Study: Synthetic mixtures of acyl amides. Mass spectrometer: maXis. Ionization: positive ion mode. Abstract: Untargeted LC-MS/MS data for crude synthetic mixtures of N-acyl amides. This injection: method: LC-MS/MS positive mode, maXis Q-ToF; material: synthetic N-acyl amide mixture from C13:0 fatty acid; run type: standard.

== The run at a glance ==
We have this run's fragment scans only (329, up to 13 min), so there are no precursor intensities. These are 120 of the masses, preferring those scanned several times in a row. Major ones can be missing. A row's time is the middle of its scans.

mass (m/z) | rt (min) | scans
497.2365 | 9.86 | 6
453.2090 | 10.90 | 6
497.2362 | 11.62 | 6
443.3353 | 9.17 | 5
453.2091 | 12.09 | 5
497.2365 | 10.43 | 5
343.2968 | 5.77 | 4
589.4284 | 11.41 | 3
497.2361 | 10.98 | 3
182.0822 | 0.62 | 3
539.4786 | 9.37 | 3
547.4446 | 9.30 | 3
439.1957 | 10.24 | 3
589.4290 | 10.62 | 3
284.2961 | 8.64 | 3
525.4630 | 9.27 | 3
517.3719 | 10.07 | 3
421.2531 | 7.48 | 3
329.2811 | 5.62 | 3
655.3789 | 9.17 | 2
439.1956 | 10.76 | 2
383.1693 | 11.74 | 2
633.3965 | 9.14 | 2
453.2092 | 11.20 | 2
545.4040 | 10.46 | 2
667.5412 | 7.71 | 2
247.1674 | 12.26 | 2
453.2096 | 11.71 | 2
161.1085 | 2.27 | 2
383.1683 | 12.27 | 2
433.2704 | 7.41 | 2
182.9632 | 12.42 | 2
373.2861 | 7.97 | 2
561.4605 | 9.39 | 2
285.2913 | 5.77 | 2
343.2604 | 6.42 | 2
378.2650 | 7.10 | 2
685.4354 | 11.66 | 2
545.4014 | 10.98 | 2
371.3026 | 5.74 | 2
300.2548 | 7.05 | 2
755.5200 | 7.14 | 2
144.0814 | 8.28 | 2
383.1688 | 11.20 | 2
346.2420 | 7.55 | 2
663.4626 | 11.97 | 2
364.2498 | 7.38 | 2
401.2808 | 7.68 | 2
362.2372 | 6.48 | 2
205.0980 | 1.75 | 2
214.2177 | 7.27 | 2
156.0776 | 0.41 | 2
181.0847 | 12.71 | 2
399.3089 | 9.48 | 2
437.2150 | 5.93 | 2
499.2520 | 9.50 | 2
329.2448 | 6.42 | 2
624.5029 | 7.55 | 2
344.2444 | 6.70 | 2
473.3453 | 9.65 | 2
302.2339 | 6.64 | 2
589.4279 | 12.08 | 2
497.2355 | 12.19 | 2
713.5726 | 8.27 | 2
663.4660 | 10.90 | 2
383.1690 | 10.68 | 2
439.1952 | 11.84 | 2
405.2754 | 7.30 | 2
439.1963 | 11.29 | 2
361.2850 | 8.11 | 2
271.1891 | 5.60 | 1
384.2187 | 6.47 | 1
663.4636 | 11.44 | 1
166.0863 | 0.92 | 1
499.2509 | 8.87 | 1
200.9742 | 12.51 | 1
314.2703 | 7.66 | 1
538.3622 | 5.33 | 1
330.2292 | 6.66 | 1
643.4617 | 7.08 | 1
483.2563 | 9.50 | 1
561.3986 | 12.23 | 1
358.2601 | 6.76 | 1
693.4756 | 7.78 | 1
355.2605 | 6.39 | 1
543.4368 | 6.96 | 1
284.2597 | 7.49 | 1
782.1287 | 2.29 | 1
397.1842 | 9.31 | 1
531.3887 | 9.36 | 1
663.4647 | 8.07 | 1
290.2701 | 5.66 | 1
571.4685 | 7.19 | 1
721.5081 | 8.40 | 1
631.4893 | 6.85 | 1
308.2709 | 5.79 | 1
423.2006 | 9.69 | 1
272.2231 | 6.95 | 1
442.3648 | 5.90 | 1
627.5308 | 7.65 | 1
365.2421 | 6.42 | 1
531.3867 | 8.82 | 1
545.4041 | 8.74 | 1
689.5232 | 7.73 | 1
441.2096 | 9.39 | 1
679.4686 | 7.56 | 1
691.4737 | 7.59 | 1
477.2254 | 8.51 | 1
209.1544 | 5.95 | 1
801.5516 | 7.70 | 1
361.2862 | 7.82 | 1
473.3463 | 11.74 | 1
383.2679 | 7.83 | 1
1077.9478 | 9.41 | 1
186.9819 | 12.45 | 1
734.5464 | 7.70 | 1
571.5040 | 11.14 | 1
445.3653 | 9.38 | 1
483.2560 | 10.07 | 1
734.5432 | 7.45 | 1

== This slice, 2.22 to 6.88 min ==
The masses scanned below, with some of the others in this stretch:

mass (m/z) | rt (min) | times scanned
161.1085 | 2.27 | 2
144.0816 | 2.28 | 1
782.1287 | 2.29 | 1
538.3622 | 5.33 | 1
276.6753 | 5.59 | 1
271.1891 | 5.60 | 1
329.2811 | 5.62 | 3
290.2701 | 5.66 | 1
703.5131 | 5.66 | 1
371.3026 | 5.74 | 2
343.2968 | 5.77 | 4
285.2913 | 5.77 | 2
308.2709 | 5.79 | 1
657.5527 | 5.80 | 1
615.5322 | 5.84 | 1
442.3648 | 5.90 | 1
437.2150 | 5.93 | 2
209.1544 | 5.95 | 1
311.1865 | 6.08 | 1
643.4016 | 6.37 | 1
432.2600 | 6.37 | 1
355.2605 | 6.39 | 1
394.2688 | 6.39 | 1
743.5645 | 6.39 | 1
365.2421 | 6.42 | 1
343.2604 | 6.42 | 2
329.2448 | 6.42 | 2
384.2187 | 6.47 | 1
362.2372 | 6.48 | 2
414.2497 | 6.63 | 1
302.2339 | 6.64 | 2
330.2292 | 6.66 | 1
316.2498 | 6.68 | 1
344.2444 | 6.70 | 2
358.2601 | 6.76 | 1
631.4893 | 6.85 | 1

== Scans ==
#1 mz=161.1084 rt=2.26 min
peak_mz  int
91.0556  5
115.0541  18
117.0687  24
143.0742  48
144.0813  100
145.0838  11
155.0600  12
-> Likely Tryptamine, NCCc1c[nH]c2ccccc12 (C10H12N2, [M+H]+). Confidence 0.83.
Assigned peaks: 91.0556 C7H7+ loss of C3H6N2; 115.0541 C9H7+ loss of CH6N2; 143.0742 C10H9N+•; 144.0813 C10H10N+ loss of NH3
Chance of each structure for C10H12N2 [M+H]+: Tryptamine, NCCc1c[nH]c2ccccc12 83%; none of these 17%

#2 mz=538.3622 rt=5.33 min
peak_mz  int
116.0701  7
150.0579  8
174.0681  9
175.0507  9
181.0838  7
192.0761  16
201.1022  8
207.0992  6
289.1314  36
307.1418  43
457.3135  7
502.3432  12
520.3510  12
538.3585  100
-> Precursor loses H2O to 520.3510, 2 H2O to 502.3432. No confident formula. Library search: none.

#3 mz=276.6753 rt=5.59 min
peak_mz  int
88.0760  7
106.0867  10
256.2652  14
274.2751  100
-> No confident formula. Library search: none.

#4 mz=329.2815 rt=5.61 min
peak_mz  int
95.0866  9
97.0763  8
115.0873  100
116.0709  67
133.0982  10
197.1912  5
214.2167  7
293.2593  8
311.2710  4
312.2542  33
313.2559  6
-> Likely formula C18H36N2O3 ([M+H]+, ion C18H37N2O3+). Confidence 0.99.
Assigned peaks: 95.0866 C7H11+; 97.0763 C5H9N2+; 115.0873 C5H11N2O+; 116.0709 C5H10NO2+; 133.0982 C5H13N2O2+ loss of C13H24O; 197.1912 C13H25O+ loss of C5H12N2O2; 293.2593 C18H33N2O+ loss of 2 H2O; 311.2710 C18H35N2O2+ loss of H2O; 312.2542 C18H34NO3+ loss of NH3

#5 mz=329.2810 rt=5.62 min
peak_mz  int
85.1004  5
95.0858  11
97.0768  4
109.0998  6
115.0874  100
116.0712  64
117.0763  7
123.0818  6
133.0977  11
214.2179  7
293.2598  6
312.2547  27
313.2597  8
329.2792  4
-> Likely formula C18H36N2O3 ([M+H]+, ion C18H37N2O3+). Confidence 0.99. Likely class: Carboxylic acids and derivatives.
Assigned peaks: 95.0858 C7H11+; 97.0768 C5H9N2+; 115.0874 C5H11N2O+; 116.0712 C5H10NO2+; 123.0818 C8H11O+; 133.0977 C5H13N2O2+ loss of C13H24O; 214.2179 C13H28NO+ loss of C5H9NO2; 293.2598 C18H33N2O+ loss of 2 H2O; 312.2547 C18H34NO3+ loss of NH3; 329.2792 C18H37N2O3+ precursor

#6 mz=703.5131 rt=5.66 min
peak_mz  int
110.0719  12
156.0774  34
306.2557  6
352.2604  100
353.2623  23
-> The ion at 352.2604 would be the monomer if this is a proton-bound dimer. Low-mass fragments fit 156.0774 C6H10N3O2+, 110.0719 C5H8N3+. No confident formula. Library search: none.

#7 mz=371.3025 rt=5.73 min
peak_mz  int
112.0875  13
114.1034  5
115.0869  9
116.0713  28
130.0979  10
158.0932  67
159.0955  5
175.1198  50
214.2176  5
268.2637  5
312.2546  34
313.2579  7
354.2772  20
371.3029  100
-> Likely formula C19H38N4O3 ([M+H]+, ion C19H39N4O3+). Confidence 0.99.
Assigned peaks: 112.0875 C5H10N3+; 114.1034 C5H12N3+; 115.0869 C5H11N2O+; 116.0713 C5H10NO2+; 130.0979 C5H12N3O+; 158.0932 C6H12N3O2+; 175.1198 C6H15N4O2+ loss of C13H24O; 214.2176 C13H28NO+ loss of C6H11N3O2; 312.2546 C18H34NO3+ loss of CH5N3; 354.2772 C19H36N3O3+ loss of NH3; 371.3029 C19H39N4O3+ precursor

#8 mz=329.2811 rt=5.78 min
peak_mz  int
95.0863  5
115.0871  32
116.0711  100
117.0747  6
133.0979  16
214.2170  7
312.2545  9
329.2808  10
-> Ion formula C18H37N2O3+; adduct and structure open. Confidence 1.00.
Assigned peaks: 95.0863 C7H11+; 115.0871 C5H11N2O+; 116.0711 C5H10NO2+; 133.0979 C5H13N2O2+ loss of C13H24O; 214.2170 C13H28NO+ loss of C5H9NO2; 312.2545 C18H34NO3+ loss of NH3; 329.2808 C18H37N2O3+ precursor

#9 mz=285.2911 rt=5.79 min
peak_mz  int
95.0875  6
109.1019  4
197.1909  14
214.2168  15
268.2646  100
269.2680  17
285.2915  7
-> Likely formula C17H36N2O ([M+H]+, ion C17H37N2O+). Confidence 0.96.
Assigned peaks: 109.1019 C8H13+; 197.1909 C13H25O+ loss of C4H12N2; 214.2168 C13H28NO+ loss of C4H9N; 268.2646 C17H34NO+ loss of NH3; 285.2915 C17H37N2O+ precursor

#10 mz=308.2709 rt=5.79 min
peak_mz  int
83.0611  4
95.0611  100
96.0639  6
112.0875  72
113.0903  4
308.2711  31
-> Ion formula C18H34N3O+; adduct and structure open. Confidence 1.00.
Assigned peaks: 83.0611 C4H7N2+; 95.0611 C5H7N2+; 112.0875 C5H10N3+ loss of C13H24O; 308.2711 C18H34N3O+ precursor

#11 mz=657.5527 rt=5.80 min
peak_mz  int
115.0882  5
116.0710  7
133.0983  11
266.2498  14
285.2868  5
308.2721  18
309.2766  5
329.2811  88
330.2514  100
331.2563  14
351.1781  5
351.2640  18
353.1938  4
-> The ion at 329.2811 would be the monomer if this is a proton-bound dimer. Low-mass fragments fit 133.0983 C5H13N2O2+, 116.0710 C5H10NO2+. No confident formula. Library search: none.

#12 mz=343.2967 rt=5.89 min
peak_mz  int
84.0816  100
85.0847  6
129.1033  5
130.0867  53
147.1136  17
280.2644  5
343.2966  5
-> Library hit: Lys-C13:0; C19H38N2O3; [M+H]+; CCCCCCCCCCCCC(=O)NC(CCCCN)C(=O)O. The spectrum does not place double bonds or branches.
Assigned peaks: 84.0816 C5H10N+; 129.1033 C6H13N2O+; 130.0867 C6H12NO2+; 147.1136 C6H15N2O2+ loss of C13H24O; 280.2644 C18H34NO+ loss of CH5NO2; 343.2966 C19H39N2O3+ precursor

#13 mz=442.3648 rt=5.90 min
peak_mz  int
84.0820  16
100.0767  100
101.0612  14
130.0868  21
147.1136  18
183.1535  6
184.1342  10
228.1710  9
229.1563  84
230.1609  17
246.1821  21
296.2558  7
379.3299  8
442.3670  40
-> Formula candidates: C24H48N3O4+, score 0.85. If right, neutral C24H47N3O4, [M+H]+. Under C24H48N3O4+: peaks explained: 246.1821 C11H24N3O3+, 229.1563 C11H21N2O3+, 228.1710 C11H22N3O2+, 184.1342 C10H18NO2+, 147.1136 C6H15N2O2+, 130.0868 C6H12NO2+, 101.0612 C5H9O2+, 100.0767 C5H10NO+, 84.0820 C5H10N+. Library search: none.

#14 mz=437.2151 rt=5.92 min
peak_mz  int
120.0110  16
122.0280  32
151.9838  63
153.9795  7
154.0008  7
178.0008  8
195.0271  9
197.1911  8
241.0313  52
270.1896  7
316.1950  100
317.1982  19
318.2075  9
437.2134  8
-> [M+H]+ of C19H36N2O5S2; probably CCCCCCCCCCCCC(=O)NC(CSSCC(N)C(=O)O)C(=O)O or a near isomer. Confidence 0.73.
Assigned peaks: 122.0280 C3H8NO2S+; 151.9838 C3H6NO2S2+; 153.9795 C6H4NS2+; 154.0008 C3H8NO2S2+; 178.0008 C5H8NO2S2+; 197.1911 C13H25O+; 270.1896 C15H28NOS+ loss of C4H9NO4S; 316.1950 C16H30NO3S+ loss of C3H7NO2S; 318.2075 C19H28NO3+; 437.2134 C19H37N2O5S2+ precursor

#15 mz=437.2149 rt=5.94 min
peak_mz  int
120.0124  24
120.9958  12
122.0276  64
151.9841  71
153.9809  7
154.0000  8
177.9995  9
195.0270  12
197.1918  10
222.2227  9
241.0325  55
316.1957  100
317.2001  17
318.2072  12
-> [M+H]+ of C19H36N2O5S2; probably CCCCCCCCCCCCC(=O)NC(CSSCC(N)C(=O)O)C(=O)O or a near isomer. Confidence 0.73.
Assigned peaks: 120.0124 C3H6NO2S+; 120.9958 C3H5O3S+; 122.0276 C3H8NO2S+; 151.9841 C3H6NO2S2+; 153.9809 C2H4NO5S+; 154.0000 C3H8NO2S2+; 177.9995 C5H8NO2S2+; 197.1918 C13H25O+; 222.2227 C15H28N+; 241.0325 C6H13N2O4S2+ loss of C13H24O; 316.1957 C16H30NO3S+ loss of C3H7NO2S; 318.2072 C19H28NO3+

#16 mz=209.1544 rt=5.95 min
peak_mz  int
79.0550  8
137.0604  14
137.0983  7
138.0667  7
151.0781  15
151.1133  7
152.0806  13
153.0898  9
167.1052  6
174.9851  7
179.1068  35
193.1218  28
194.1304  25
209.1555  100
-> Tentative composition C13H21O2+. This spectrum alone may not be enough to confirm it.

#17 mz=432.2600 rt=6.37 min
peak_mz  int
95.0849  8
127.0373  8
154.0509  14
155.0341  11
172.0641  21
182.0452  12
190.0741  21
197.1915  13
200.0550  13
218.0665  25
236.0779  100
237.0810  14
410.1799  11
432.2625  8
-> Low-mass fragments fit 154.0509 C7H8NO3+. No confident formula. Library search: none.

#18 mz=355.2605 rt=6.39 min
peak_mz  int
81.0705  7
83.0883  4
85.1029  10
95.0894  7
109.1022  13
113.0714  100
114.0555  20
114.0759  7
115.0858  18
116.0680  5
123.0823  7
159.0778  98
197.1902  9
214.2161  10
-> Ion formula C19H35N2O4+; adduct and structure open. Confidence 0.99. Likely class: Carboxylic acids and derivatives.
Assigned peaks: 81.0705 C6H9+; 109.1022 C8H13+; 113.0714 C5H9N2O+; 114.0555 C5H8NO2+; 159.0778 C6H11N2O3+ loss of C13H24O; 197.1902 C13H25O+ loss of C6H10N2O3

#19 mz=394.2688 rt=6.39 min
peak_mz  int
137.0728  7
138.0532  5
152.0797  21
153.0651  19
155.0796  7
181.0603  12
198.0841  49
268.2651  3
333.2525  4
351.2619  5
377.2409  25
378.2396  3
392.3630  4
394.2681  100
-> Likely formula C19H37N3O4 ([M+Na]+, ion C19H37N3NaO4+).

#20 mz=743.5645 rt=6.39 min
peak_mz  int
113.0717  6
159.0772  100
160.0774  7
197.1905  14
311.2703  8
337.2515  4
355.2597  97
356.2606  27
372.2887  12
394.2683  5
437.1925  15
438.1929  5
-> Low-mass fragments fit 159.0772 C6H11N2O3+, 113.0717 C5H9N2O+. No confident formula. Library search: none.

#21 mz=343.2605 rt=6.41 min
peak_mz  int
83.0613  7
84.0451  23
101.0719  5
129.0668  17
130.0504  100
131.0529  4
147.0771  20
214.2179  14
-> Likely formula C18H34N2O4 ([M+H]+, ion C18H35N2O4+). Confidence 0.98.
Assigned peaks: 83.0613 C4H7N2+; 84.0451 C4H6NO+; 101.0719 C4H9N2O+; 129.0668 C5H9N2O2+; 130.0504 C5H8NO3+; 147.0771 C5H11N2O3+ loss of C13H24O; 214.2179 C13H28NO+ loss of C5H7NO3

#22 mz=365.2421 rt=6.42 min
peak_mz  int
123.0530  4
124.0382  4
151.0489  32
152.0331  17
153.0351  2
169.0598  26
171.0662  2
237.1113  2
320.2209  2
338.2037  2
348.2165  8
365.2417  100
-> Elutes with scan 21, and together they fit one molecule, C18H34N2O4, as [M+H]+ there and [M+Na]+ here. The ion is then C18H34N2NaO4+.
Assigned peaks: 124.0382 C4H7NNaO2+; 151.0489 C5H8N2NaO2+; 152.0331 C5H7NNaO3+; 169.0598 C5H10N2NaO3+ loss of C13H24O; 237.1113 C11H18NaO4+ loss of C7H16N2; 320.2209 C17H31NNaO3+ loss of CH3NO; 348.2165 C18H31NNaO4+ loss of NH3; 365.2417 C18H34N2NaO4+ precursor
Chance of each structure for C18H34N2O4 [M+Na]+: 5-amino-5-oxo-2-(tridecanoylamino)pentanoic acid, CCCCCCCCCCCCC(=O)NC(CCC(N)=O)C(=O)O (in silico) 14%; none of these 86%

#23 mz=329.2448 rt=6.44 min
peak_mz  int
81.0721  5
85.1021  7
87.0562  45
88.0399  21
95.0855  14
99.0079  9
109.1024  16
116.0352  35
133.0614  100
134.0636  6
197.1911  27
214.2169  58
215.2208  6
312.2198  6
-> Likely formula C17H32N2O4 ([M+H]+, ion C17H33N2O4+). Confidence 0.95.
Assigned peaks: 85.1021 C6H13+; 87.0562 C3H7N2O+; 88.0399 C3H6NO2+; 95.0855 C7H11+; 99.0079 C4H3O3+; 109.1024 C8H13+; 116.0352 C4H6NO3+; 133.0614 C4H9N2O3+ loss of C13H24O; 197.1911 C13H25O+ loss of C4H8N2O3; 214.2169 C13H28NO+ loss of C4H5NO3; 312.2198 C17H30NO4+ loss of NH3

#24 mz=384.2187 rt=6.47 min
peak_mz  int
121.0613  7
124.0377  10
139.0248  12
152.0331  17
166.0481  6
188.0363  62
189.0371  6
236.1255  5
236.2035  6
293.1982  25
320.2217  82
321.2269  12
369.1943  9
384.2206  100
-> Likely formula C18H35NO4S ([M+Na]+, ion C18H35NNaO4S+). Confidence 0.93. Likely class: Carboxylic acids and derivatives. Another ion of the same compound would help confirm this.
Assigned peaks: 124.0377 C4H7NNaO2+; 152.0331 C5H7NNaO3+; 166.0481 C6H9NNaO3+; 320.2217 C17H31NNaO3+ loss of CH4OS; 384.2206 C18H35NNaO4S+ precursor

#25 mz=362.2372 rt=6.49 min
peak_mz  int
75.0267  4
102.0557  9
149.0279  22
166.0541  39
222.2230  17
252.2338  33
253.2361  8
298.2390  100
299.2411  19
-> Appears at about the same time as scan 24, and the two masses fit one molecule, C18H35NO4S, as [M+Na]+ there and [M+H]+ here. The ion is then C18H36NO4S+.
Assigned peaks: 75.0267 C3H7S+; 102.0557 C4H8NO2+; 149.0279 C5H9O3S+; 166.0541 C5H12NO3S+ loss of C13H24O; 222.2230 C15H28N+ loss of C3H8O4S; 252.2338 C16H30NO+ loss of C2H6O3S; 298.2390 C17H32NO3+ loss of CH4OS
Chance of each structure for C18H35NO4S [M+H]+: CCCCCCCCCCCCC(=O)NC(CCS(C)=O)C(=O)O (in silico) 17%; none of these 83%

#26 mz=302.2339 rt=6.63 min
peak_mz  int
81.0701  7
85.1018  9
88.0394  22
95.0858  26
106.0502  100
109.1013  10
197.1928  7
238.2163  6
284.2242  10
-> Likely formula C16H31NO4 ([M+H]+, ion C16H32NO4+). Confidence 0.99.
Assigned peaks: 81.0701 C6H9+; 85.1018 C6H13+; 88.0394 C3H6NO2+; 95.0858 C7H11+; 106.0502 C3H8NO3+ loss of C13H24O; 109.1013 C8H13+ loss of C8H19NO4; 284.2242 C16H30NO3+ loss of H2O
Chance of each structure for C16H31NO4 [M+H]+: Ser-C13:0, CCCCCCCCCCCCC(=O)NC(CO)C(=O)O (in silico) 11%; none of these 89%

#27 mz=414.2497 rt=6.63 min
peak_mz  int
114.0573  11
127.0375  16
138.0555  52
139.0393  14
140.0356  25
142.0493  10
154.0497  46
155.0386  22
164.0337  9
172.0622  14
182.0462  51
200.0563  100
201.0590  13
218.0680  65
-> Tentative composition C21H36NO7+. Confidence 0.80.
Assigned peaks: 138.0555 C7H8NO2+; 139.0393 C7H7O3+; 140.0356 C6H6NO3+; 172.0622 C7H10NO4+; 182.0462 C8H8NO4+; 200.0563 C8H10NO5+; 218.0680 C8H12NO6+ loss of C13H24O

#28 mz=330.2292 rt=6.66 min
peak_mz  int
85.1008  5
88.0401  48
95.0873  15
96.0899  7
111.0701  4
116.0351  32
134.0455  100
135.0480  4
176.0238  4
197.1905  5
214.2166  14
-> Likely formula C17H31NO5 ([M+H]+, ion C17H32NO5+). Confidence 1.00.
Assigned peaks: 85.1008 C6H13+; 88.0401 C3H6NO2+; 116.0351 C4H6NO3+; 134.0455 C4H8NO4+ loss of C13H24O; 197.1905 C13H25O+ loss of C4H7NO4
Chance of each structure for C17H31NO5 [M+H]+: Asp-C13:0, CCCCCCCCCCCCC(=O)NC(CC(=O)O)C(=O)O (in silico) 10%; none of these 90%

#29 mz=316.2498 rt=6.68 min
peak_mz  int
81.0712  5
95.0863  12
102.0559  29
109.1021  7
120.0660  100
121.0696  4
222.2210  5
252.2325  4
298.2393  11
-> Ion formula C17H34NO4+; adduct and structure open. Confidence 1.00.
Assigned peaks: 81.0712 C6H9+; 95.0863 C7H11+; 102.0559 C4H8NO2+; 109.1021 C8H13+; 120.0660 C4H10NO3+ loss of C13H24O; 252.2325 C16H30NO+ loss of CH2O2 + H2O; 298.2393 C17H32NO3+ loss of H2O

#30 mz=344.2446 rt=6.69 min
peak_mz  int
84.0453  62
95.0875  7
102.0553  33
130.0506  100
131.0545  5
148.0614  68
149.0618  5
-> Likely formula C18H33NO5 ([M+H]+, ion C18H34NO5+). Confidence 0.99.
Assigned peaks: 84.0453 C4H6NO+; 102.0553 C4H8NO2+; 130.0506 C5H8NO3+; 148.0614 C5H10NO4+ loss of C13H24O

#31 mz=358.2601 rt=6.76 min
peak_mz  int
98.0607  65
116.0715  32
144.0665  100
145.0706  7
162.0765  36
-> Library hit: C(CCCCCCCCCCC)C(=O)NC(CCCC(=O)O)C(=O)O; C19H35NO5; [M+H]+. Chain isomers are possible.
Assigned peaks: 98.0607 C5H8NO+; 116.0715 C5H10NO2+; 144.0665 C6H10NO3+; 162.0765 C6H12NO4+ loss of C13H24O

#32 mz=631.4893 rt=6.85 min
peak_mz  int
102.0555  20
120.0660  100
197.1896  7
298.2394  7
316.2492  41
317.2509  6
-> Ion formula C34H67N2O8+; adduct and structure open. Confidence 0.99. Likely class: Carboxylic acids and derivatives.
Assigned peaks: 102.0555 C4H8NO2+; 120.0660 C4H10NO3+; 298.2394 C17H32NO3+; 316.2492 C17H34NO4+
Chance of each structure for C17H33NO4 [2M+H]+: Thr-C13:0, CCCCCCCCCCCCC(=O)NC(C(=O)O)C(C)O (in silico) 17%; none of these 83%

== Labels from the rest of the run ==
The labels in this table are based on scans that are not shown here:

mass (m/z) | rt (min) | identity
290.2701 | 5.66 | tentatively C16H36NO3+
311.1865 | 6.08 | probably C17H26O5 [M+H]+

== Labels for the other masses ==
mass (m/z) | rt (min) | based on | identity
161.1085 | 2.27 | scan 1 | likely Tryptamine, C10H12N2 [M+H]+
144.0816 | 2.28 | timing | probably [M+H-NH3]+ of the molecule that gives 161.1085 (likely Tryptamine)
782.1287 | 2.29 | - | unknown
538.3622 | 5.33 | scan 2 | unknown
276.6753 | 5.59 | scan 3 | unknown
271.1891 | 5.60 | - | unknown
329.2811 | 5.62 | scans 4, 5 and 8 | probably C18H36N2O3 [M+H]+
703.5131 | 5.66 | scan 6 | unknown
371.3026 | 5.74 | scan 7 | probably C19H38N4O3 [M+H]+
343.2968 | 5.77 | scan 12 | putatively Lys-C13:0 or an isomer, C19H38N2O3 [M+H]+
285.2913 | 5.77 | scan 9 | probably C17H36N2O [M+H]+
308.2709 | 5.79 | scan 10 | C18H34N3O+
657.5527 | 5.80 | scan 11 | unknown
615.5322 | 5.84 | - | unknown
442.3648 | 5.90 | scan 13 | unknown
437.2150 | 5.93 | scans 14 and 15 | likely CCCCCCCCCCCCC(=O)NC(CSSCC(N)C(=O)O)C(=O)O or an isomer, C19H36N2O5S2 [M+H]+
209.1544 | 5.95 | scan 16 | tentatively C13H21O2+
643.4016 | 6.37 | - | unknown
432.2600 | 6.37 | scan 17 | unknown
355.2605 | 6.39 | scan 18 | C19H35N2O4+
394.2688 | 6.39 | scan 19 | probably C19H37N3O4 [M+Na]+
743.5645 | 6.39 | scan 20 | unknown
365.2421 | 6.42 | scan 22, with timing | probably [M+Na]+ of the molecule that gives 343.2604 (C18H34N2O4)
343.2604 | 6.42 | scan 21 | probably C18H34N2O4 [M+H]+
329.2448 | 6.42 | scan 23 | probably C17H32N2O4 [M+H]+
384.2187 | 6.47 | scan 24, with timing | probably [M+Na]+ of the molecule that gives 362.2372 (C18H35NO4S)
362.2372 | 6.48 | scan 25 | probably C18H35NO4S [M+H]+
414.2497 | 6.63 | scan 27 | tentatively C21H36NO7+
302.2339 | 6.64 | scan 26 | probably C16H31NO4 [M+H]+
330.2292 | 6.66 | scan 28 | probably C17H31NO5 [M+H]+
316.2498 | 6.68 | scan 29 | C17H34NO4+
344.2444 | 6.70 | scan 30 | probably C18H33NO5 [M+H]+
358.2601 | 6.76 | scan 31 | putatively CCCCCCCCCCCCC(=O)NC(CCCC(=O)O)C(=O)O or an isomer, C19H35NO5 [M+H]+
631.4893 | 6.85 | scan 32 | C34H67N2O8+

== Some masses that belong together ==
- At 2.27 min, 2 masses probably come from one molecule, likely Tryptamine (C10H12N2): 161.1085 [M+H]+ and 144.0816 [M+H-NH3]+.
- At 6.42 min, 2 masses probably come from one molecule, C18H34N2O4: 343.2604 [M+H]+ and 365.2421 [M+Na]+.
- At 6.48 min, 2 masses probably come from one molecule, C18H35NO4S: 362.2372 [M+H]+ and 384.2187 [M+Na]+.